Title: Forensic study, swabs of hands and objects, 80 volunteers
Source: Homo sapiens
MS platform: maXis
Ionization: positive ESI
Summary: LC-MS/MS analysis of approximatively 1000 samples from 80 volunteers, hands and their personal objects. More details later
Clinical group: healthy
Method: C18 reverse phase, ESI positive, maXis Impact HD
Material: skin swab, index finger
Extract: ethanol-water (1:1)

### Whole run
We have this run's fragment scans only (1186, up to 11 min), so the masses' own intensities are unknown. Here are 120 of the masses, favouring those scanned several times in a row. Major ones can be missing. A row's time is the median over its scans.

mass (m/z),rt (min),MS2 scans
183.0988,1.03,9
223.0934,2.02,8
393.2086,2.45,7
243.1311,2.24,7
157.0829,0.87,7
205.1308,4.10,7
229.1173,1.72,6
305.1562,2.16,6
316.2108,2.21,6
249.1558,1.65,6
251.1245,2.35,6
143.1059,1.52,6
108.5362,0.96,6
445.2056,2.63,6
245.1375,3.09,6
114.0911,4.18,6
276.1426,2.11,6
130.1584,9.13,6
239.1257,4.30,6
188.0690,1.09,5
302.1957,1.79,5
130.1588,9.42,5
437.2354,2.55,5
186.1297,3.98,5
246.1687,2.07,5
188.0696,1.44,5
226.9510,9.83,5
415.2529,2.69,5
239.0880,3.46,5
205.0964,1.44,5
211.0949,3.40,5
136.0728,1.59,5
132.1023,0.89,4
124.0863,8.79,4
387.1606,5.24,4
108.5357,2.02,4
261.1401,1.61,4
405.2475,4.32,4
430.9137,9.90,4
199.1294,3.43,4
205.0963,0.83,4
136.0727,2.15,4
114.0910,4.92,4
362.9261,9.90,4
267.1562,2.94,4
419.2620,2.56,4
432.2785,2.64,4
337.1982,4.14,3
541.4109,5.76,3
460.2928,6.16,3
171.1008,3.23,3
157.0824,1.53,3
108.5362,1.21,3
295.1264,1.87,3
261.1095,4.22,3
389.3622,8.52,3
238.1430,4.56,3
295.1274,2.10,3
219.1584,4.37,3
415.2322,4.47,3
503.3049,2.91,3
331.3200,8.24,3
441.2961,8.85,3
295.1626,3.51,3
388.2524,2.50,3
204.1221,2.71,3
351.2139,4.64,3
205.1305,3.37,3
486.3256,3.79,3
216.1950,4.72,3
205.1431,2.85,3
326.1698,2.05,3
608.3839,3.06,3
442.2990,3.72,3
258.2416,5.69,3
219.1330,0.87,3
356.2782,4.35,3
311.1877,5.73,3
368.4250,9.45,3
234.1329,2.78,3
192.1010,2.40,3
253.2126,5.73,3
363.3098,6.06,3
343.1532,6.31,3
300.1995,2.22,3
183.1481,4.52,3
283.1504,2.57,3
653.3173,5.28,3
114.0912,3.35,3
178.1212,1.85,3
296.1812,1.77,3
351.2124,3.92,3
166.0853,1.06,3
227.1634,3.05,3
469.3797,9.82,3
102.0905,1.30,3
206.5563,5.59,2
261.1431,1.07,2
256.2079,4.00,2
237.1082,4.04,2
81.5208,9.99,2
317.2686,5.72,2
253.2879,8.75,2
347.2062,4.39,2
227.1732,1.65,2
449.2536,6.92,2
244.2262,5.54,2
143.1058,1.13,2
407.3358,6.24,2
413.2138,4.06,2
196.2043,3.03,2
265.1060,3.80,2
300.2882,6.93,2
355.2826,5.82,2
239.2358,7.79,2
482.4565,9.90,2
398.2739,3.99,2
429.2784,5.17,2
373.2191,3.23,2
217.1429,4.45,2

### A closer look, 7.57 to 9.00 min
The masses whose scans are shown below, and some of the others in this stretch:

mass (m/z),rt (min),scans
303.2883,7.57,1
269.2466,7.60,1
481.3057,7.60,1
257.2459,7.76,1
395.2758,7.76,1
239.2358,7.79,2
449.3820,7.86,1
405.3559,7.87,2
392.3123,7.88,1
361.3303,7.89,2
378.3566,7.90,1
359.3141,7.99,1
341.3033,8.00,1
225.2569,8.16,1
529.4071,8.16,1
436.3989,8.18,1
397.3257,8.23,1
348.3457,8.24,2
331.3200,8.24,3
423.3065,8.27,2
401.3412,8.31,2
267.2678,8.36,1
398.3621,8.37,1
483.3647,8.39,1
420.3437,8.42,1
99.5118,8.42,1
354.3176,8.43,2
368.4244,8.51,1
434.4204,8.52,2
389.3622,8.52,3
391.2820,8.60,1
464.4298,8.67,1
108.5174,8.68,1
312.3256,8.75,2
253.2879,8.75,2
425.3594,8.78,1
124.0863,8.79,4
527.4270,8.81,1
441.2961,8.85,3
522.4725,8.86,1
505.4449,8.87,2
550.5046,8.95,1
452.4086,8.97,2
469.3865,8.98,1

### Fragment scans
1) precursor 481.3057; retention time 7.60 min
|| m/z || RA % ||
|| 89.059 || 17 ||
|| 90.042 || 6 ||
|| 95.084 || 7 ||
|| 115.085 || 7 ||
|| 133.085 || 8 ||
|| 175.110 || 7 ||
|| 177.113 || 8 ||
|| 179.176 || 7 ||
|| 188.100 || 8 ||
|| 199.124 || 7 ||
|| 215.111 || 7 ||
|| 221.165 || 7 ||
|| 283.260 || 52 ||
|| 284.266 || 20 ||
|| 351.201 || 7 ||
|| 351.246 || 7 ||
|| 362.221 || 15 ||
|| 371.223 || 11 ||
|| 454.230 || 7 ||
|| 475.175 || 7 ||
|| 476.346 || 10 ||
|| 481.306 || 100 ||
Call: Fragments with one fitting formula: 115.085 C5H11N2O+, 89.059 C4H9O2+. Commonly read as 89.059 (polyethylene glycol unit), though other structures fit.

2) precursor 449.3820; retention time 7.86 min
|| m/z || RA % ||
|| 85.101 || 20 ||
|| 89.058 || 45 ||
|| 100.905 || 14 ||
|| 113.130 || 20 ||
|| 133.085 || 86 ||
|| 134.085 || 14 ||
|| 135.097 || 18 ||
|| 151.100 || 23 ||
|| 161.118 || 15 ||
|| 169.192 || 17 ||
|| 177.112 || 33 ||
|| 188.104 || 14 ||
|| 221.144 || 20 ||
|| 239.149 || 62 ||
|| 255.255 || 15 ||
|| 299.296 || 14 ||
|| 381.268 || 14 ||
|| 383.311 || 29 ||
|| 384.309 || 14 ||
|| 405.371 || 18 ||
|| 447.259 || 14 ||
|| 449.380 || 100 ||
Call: Ion C25H53O6+, likely [M+H]+ of C25H52O6; structure open. Some main peaks are unassigned, so the spectrum may be mixed.

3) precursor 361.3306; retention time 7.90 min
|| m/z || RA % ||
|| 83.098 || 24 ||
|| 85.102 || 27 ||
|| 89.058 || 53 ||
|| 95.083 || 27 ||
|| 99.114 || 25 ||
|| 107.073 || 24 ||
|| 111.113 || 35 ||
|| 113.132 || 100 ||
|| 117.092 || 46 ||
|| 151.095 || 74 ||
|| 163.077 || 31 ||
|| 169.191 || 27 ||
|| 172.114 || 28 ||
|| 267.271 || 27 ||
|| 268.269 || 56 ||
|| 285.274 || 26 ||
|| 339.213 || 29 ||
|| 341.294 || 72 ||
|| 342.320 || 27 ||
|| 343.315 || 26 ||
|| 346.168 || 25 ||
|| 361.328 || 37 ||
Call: The ion is C21H45O4+. A better scan would help confirm this. Some main peaks are unassigned, so the spectrum may be mixed.

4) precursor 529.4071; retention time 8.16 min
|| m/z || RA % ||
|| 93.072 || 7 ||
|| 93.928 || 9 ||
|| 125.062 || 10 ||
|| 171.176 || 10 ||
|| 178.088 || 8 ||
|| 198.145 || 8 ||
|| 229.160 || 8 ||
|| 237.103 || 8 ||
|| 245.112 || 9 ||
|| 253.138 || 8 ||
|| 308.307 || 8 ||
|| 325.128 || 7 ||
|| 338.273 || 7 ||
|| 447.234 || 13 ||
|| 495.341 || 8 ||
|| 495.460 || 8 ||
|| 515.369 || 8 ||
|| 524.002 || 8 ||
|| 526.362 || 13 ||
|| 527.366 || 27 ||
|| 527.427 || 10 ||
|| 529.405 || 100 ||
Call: Tentative composition C28H58NaO7+. This ion alone may not settle the call.

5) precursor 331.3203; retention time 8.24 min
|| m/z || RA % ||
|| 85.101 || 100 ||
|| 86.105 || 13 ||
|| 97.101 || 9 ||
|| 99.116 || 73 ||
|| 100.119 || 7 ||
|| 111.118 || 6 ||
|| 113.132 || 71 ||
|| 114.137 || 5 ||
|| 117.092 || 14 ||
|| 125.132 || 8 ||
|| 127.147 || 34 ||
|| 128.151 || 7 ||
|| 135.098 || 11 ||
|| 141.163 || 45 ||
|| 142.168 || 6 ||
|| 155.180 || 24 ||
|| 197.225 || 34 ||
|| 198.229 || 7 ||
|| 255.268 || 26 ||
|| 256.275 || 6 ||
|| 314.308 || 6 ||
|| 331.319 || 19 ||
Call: The ion is C20H43O3+. This ion alone may not settle the call.
Peaks: 331.319 C20H43O3+ (precursor); 255.268 C17H35O+; 197.225 C14H29+; 155.180 C11H23+; 141.163 C10H21+; 127.147 C9H19+; 125.132 C9H17+; 117.092 C6H13O2+; 113.132 C8H17+; 99.116 C7H15+; 97.101 C7H13+; 85.101 C6H13+

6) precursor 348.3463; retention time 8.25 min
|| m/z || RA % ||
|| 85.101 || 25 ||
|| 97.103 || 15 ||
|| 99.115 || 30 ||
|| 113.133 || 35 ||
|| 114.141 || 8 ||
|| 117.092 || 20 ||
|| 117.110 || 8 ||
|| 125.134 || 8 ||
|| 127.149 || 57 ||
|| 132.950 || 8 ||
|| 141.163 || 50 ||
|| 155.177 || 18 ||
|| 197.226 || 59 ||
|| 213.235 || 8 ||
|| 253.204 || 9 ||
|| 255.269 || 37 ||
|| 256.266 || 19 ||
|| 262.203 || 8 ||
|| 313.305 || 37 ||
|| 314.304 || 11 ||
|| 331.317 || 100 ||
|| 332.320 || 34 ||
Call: Ion C20H46NO3+, likely [M+NH4]+ of C20H42O3; structure open.

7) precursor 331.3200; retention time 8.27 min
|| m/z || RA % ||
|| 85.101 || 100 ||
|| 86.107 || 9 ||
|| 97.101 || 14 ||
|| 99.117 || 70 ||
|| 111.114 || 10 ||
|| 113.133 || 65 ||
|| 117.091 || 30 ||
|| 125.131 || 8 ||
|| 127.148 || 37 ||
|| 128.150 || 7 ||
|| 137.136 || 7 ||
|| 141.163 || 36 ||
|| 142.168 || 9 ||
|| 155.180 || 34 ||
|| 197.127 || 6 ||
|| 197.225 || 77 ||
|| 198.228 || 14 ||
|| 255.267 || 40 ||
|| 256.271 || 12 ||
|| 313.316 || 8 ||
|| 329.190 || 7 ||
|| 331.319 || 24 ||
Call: Elutes with scan 6, and together they fit one molecule, C20H42O3, as [M+NH4]+ there and [M+H]+ here. So this ion is probably C20H43O3+.
Peaks: 331.319 C20H43O3+ (precursor); 255.267 C17H35O+; 197.225 C14H29+; 141.163 C10H21+; 127.148 C9H19+; 125.131 C9H17+; 117.091 C6H13O2+; 113.133 C8H17+; 99.117 C7H15+; 97.101 C7H13+; 85.101 C6H13+

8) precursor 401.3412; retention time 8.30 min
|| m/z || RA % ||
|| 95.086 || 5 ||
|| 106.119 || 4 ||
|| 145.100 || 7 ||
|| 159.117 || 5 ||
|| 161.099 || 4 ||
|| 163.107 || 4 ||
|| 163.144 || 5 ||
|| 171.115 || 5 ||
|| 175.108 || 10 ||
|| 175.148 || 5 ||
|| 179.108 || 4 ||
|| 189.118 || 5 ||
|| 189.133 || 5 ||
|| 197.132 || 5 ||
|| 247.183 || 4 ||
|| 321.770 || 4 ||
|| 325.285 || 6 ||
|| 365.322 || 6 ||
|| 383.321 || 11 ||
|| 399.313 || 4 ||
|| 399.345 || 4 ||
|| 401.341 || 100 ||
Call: Tentative composition C27H45O2+.

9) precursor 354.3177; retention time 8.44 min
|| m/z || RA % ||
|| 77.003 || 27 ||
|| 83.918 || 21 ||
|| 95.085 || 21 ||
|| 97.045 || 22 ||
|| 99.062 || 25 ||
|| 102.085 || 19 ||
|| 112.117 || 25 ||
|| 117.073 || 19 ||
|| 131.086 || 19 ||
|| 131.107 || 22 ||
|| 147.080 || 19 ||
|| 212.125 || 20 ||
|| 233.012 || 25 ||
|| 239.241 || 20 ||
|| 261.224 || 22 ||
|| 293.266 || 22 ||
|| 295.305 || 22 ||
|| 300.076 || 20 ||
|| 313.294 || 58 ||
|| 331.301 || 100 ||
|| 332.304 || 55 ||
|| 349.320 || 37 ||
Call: Fragments with one fitting formula: 131.107 C7H15O2+, 95.085 C7H11+.

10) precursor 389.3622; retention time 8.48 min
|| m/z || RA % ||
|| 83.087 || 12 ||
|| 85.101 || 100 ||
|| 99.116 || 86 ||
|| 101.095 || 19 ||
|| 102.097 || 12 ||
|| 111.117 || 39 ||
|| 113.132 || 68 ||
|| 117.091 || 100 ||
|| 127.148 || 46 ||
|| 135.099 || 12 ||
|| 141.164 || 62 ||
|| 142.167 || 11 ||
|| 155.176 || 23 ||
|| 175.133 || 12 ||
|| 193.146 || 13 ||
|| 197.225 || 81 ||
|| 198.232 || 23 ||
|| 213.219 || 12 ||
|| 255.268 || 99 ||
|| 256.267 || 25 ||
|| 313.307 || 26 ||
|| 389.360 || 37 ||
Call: Tentative composition C23H49O4+. A better scan would help confirm this.
Peaks: 389.360 C23H49O4+ (precursor); 313.307 C20H41O2+; 255.268 C17H35O+; 197.225 C14H29+; 175.133 C9H19O3+; 141.164 C10H21+; 127.148 C9H19+; 117.091 C6H13O2+; 113.132 C8H17+; 111.117 C8H15+; 101.095 C6H13O+; 99.116 C7H15+; 85.101 C6H13+
Ranked candidates for C23H48O4 [M+H]+: CCCCCCCCCCCCCCOCC(C)OCC(C)OCC(C)O (0.10); 2-[2-(2-tetradecoxypropoxy)propoxy]propan-1-ol, CCCCCCCCCCCCCCOC(C)COC(C)COC(C)CO (0.10); 2-[2-(2-tetradecan-4-yloxypropoxy)propoxy]propan-1-ol, CCCCCCCCCCC(CCC)OC(C)COC(C)COC(C)CO (0.07); 1-[2-(2-tetradecoxypropoxy)propoxy]propan-1-ol, CCCCCCCCCCCCCCOC(C)COC(C)COC(O)CC (0.05); other (0.68)

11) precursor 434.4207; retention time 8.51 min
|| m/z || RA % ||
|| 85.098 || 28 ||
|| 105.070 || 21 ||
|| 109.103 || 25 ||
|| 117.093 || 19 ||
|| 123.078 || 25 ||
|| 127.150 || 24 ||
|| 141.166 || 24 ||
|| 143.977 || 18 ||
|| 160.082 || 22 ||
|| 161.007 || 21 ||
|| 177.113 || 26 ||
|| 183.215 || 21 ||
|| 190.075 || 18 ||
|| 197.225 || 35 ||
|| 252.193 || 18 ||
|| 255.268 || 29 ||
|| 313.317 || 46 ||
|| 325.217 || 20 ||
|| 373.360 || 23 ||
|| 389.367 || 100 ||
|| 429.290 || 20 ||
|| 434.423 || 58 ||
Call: Fragments with one fitting formula: 105.070 C8H9+.

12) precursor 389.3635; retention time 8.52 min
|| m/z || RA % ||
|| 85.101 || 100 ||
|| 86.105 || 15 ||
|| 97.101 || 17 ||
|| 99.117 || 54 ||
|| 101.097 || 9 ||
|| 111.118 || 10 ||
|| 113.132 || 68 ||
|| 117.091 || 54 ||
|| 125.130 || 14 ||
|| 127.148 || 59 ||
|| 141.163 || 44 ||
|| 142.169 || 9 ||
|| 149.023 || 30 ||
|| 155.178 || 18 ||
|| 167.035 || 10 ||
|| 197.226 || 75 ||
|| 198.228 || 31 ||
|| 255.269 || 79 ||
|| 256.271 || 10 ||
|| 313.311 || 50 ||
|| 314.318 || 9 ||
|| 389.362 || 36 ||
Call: Tentative composition C23H49O4+.
Peaks: 389.362 C23H49O4+ (precursor); 313.311 C20H41O2+; 255.269 C17H35O+; 197.226 C14H29+; 155.178 C11H23+; 141.163 C10H21+; 127.148 C9H19+; 117.091 C6H13O2+; 113.132 C8H17+; 111.118 C8H15+; 101.097 C6H13O+; 99.117 C7H15+; 97.101 C7H13+; 85.101 C6H13+
Ranked candidates for C23H48O4 [M+H]+: CCCCCCCCCCCCCCOCC(C)OCC(C)OCC(C)O (0.11); 2-[2-(2-tetradecoxypropoxy)propoxy]propan-1-ol, CCCCCCCCCCCCCCOC(C)COC(C)COC(C)CO (0.03); other (0.86)

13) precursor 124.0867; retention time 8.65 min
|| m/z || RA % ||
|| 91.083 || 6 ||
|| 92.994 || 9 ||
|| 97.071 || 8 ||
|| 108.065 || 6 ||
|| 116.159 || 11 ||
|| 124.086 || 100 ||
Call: Tentative composition C6H10N3+. A better scan would help confirm this.

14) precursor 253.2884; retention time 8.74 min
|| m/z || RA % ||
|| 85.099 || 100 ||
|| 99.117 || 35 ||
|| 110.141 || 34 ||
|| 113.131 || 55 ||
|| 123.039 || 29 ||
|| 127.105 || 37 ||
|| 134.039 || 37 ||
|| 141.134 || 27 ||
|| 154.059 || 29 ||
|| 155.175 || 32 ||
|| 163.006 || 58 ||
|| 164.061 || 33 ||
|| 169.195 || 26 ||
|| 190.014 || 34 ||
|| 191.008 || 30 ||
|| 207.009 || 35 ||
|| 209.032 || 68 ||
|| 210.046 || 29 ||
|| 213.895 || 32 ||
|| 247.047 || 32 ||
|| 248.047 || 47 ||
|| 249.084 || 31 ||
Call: Tentative composition C18H37+. Some main peaks are unassigned, so the spectrum may be mixed.

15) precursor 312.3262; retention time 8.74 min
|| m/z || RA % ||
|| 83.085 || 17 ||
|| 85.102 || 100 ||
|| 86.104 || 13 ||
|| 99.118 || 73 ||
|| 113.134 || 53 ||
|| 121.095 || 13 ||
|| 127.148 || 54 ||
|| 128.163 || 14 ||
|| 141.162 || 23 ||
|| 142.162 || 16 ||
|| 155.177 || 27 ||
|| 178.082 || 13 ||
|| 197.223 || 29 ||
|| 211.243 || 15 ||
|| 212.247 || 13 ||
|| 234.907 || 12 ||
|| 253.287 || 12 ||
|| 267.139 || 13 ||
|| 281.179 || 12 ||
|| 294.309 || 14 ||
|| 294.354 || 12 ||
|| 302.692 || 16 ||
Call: Tentative composition C20H42NO+.

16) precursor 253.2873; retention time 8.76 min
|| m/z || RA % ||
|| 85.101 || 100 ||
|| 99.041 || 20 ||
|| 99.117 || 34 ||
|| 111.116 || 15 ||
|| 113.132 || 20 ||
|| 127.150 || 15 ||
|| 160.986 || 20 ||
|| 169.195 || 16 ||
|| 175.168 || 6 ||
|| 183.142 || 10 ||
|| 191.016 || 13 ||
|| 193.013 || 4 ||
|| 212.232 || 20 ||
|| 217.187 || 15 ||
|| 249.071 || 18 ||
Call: The ion is C18H37+.
Peaks: 169.195 C12H25+; 113.132 C8H17+; 111.116 C8H15+; 99.117 C7H15+; 85.101 C6H13+

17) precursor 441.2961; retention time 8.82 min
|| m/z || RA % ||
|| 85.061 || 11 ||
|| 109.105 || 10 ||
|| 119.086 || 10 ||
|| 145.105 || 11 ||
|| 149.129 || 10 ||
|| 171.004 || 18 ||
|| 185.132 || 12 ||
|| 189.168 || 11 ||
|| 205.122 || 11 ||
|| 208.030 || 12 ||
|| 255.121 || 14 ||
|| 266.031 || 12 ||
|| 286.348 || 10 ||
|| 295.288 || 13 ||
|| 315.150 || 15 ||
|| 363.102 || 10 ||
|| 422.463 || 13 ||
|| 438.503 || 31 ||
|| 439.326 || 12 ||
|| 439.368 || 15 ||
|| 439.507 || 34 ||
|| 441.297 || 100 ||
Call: The ion is C26H42NaO4+. This ion alone may not settle the call. Some main peaks are unassigned, so the spectrum may be mixed.

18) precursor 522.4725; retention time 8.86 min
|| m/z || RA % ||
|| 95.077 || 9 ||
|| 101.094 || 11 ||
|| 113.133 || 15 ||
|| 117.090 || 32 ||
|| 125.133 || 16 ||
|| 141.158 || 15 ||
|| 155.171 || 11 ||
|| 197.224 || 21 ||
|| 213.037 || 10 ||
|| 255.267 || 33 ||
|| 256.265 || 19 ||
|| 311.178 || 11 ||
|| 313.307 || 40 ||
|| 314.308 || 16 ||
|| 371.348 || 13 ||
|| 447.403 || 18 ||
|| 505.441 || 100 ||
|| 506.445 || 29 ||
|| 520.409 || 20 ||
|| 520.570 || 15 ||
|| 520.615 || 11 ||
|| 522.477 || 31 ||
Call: Fragments with one fitting formula: 125.133 C9H17+, 113.133 C8H17+.

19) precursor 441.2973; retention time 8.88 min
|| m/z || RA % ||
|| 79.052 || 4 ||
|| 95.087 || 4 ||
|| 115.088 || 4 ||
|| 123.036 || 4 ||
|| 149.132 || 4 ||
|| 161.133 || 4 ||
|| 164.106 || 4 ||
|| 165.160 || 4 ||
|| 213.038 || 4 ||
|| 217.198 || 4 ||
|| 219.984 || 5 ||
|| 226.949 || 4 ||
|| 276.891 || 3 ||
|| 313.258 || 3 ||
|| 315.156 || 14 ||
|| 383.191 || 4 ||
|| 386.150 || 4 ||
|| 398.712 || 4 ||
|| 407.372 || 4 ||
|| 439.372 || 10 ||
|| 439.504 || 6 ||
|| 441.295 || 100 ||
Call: Tentative composition C26H42NaO4+.

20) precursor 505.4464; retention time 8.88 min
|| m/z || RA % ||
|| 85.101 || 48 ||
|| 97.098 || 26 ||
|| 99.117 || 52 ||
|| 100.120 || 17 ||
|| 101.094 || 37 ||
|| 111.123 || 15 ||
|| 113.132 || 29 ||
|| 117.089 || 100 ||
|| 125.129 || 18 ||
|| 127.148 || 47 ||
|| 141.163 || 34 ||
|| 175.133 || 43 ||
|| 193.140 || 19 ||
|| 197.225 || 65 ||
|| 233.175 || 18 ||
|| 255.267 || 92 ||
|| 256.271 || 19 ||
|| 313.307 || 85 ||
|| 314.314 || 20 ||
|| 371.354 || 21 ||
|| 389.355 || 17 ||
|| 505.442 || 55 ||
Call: Tentative composition C29H61O6+. Some main peaks are unassigned, so the spectrum may be mixed.

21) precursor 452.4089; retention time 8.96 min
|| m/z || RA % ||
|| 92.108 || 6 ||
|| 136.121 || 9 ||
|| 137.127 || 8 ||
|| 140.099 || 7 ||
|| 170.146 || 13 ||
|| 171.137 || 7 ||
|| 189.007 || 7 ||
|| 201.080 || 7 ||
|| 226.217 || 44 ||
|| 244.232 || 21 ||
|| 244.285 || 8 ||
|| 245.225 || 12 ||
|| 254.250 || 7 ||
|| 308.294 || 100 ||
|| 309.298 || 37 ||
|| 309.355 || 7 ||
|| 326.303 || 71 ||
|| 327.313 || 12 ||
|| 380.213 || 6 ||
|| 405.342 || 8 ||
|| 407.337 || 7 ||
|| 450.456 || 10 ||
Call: Tentative composition C28H54NO3+.
Peaks: 326.303 C20H40NO2+; 308.294 C20H38NO+; 245.225 C18H29+; 226.217 C14H28NO+; 171.137 C10H19O2+

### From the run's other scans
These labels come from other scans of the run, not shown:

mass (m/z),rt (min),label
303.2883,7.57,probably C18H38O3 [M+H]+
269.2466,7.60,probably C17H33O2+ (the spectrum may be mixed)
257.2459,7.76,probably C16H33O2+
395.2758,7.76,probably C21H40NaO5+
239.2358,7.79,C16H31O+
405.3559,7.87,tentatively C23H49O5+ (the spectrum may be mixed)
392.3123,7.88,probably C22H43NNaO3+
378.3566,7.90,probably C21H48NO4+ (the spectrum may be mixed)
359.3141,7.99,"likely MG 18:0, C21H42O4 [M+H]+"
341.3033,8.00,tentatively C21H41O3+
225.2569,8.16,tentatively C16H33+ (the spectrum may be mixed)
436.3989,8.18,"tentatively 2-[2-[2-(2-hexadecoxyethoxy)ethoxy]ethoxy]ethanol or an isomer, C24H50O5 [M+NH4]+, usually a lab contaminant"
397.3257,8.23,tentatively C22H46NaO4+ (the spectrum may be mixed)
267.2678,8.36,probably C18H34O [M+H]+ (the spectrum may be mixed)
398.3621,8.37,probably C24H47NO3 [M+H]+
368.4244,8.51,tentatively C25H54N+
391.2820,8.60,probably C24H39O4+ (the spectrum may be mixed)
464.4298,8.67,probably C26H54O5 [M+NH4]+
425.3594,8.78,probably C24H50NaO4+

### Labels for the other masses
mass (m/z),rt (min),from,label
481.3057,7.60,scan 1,unknown
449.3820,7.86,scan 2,probably C25H52O6 [M+H]+ (the spectrum may be mixed)
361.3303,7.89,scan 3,probably C21H45O4+ (the spectrum may be mixed)
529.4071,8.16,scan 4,tentatively C28H58NaO7+
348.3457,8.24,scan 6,probably C20H42O3 [M+NH4]+
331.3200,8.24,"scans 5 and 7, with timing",probably [M+H]+ of the molecule that gives 348.3457 (C20H42O3)
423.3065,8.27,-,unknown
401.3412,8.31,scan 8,tentatively C27H45O2+
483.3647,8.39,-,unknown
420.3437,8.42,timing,probably [M+Na]+ of the molecule that gives 398.3621 (C24H47NO3)
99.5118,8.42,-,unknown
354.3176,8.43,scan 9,unknown
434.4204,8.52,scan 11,unknown
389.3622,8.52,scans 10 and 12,tentatively C23H49O4+
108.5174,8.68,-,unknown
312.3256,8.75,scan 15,tentatively C20H42NO+
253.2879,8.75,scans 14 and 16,tentatively C18H37+ (the spectrum may be mixed)
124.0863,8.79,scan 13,tentatively C6H10N3+
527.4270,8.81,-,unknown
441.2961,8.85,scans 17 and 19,probably C26H42NaO4+ (the spectrum may be mixed)
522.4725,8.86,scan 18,unknown
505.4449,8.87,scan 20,tentatively C29H61O6+ (the spectrum may be mixed)
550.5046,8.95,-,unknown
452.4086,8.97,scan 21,tentatively C28H54NO3+
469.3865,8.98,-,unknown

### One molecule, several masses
- At 8.24 min, 2 masses probably come from one molecule, C20H42O3: 348.3457 [M+NH4]+ and 331.3200 [M+H]+.
- At 8.37 min, 2 masses probably come from one molecule, C24H47NO3: 398.3621 [M+H]+ and 420.3437 [M+Na]+.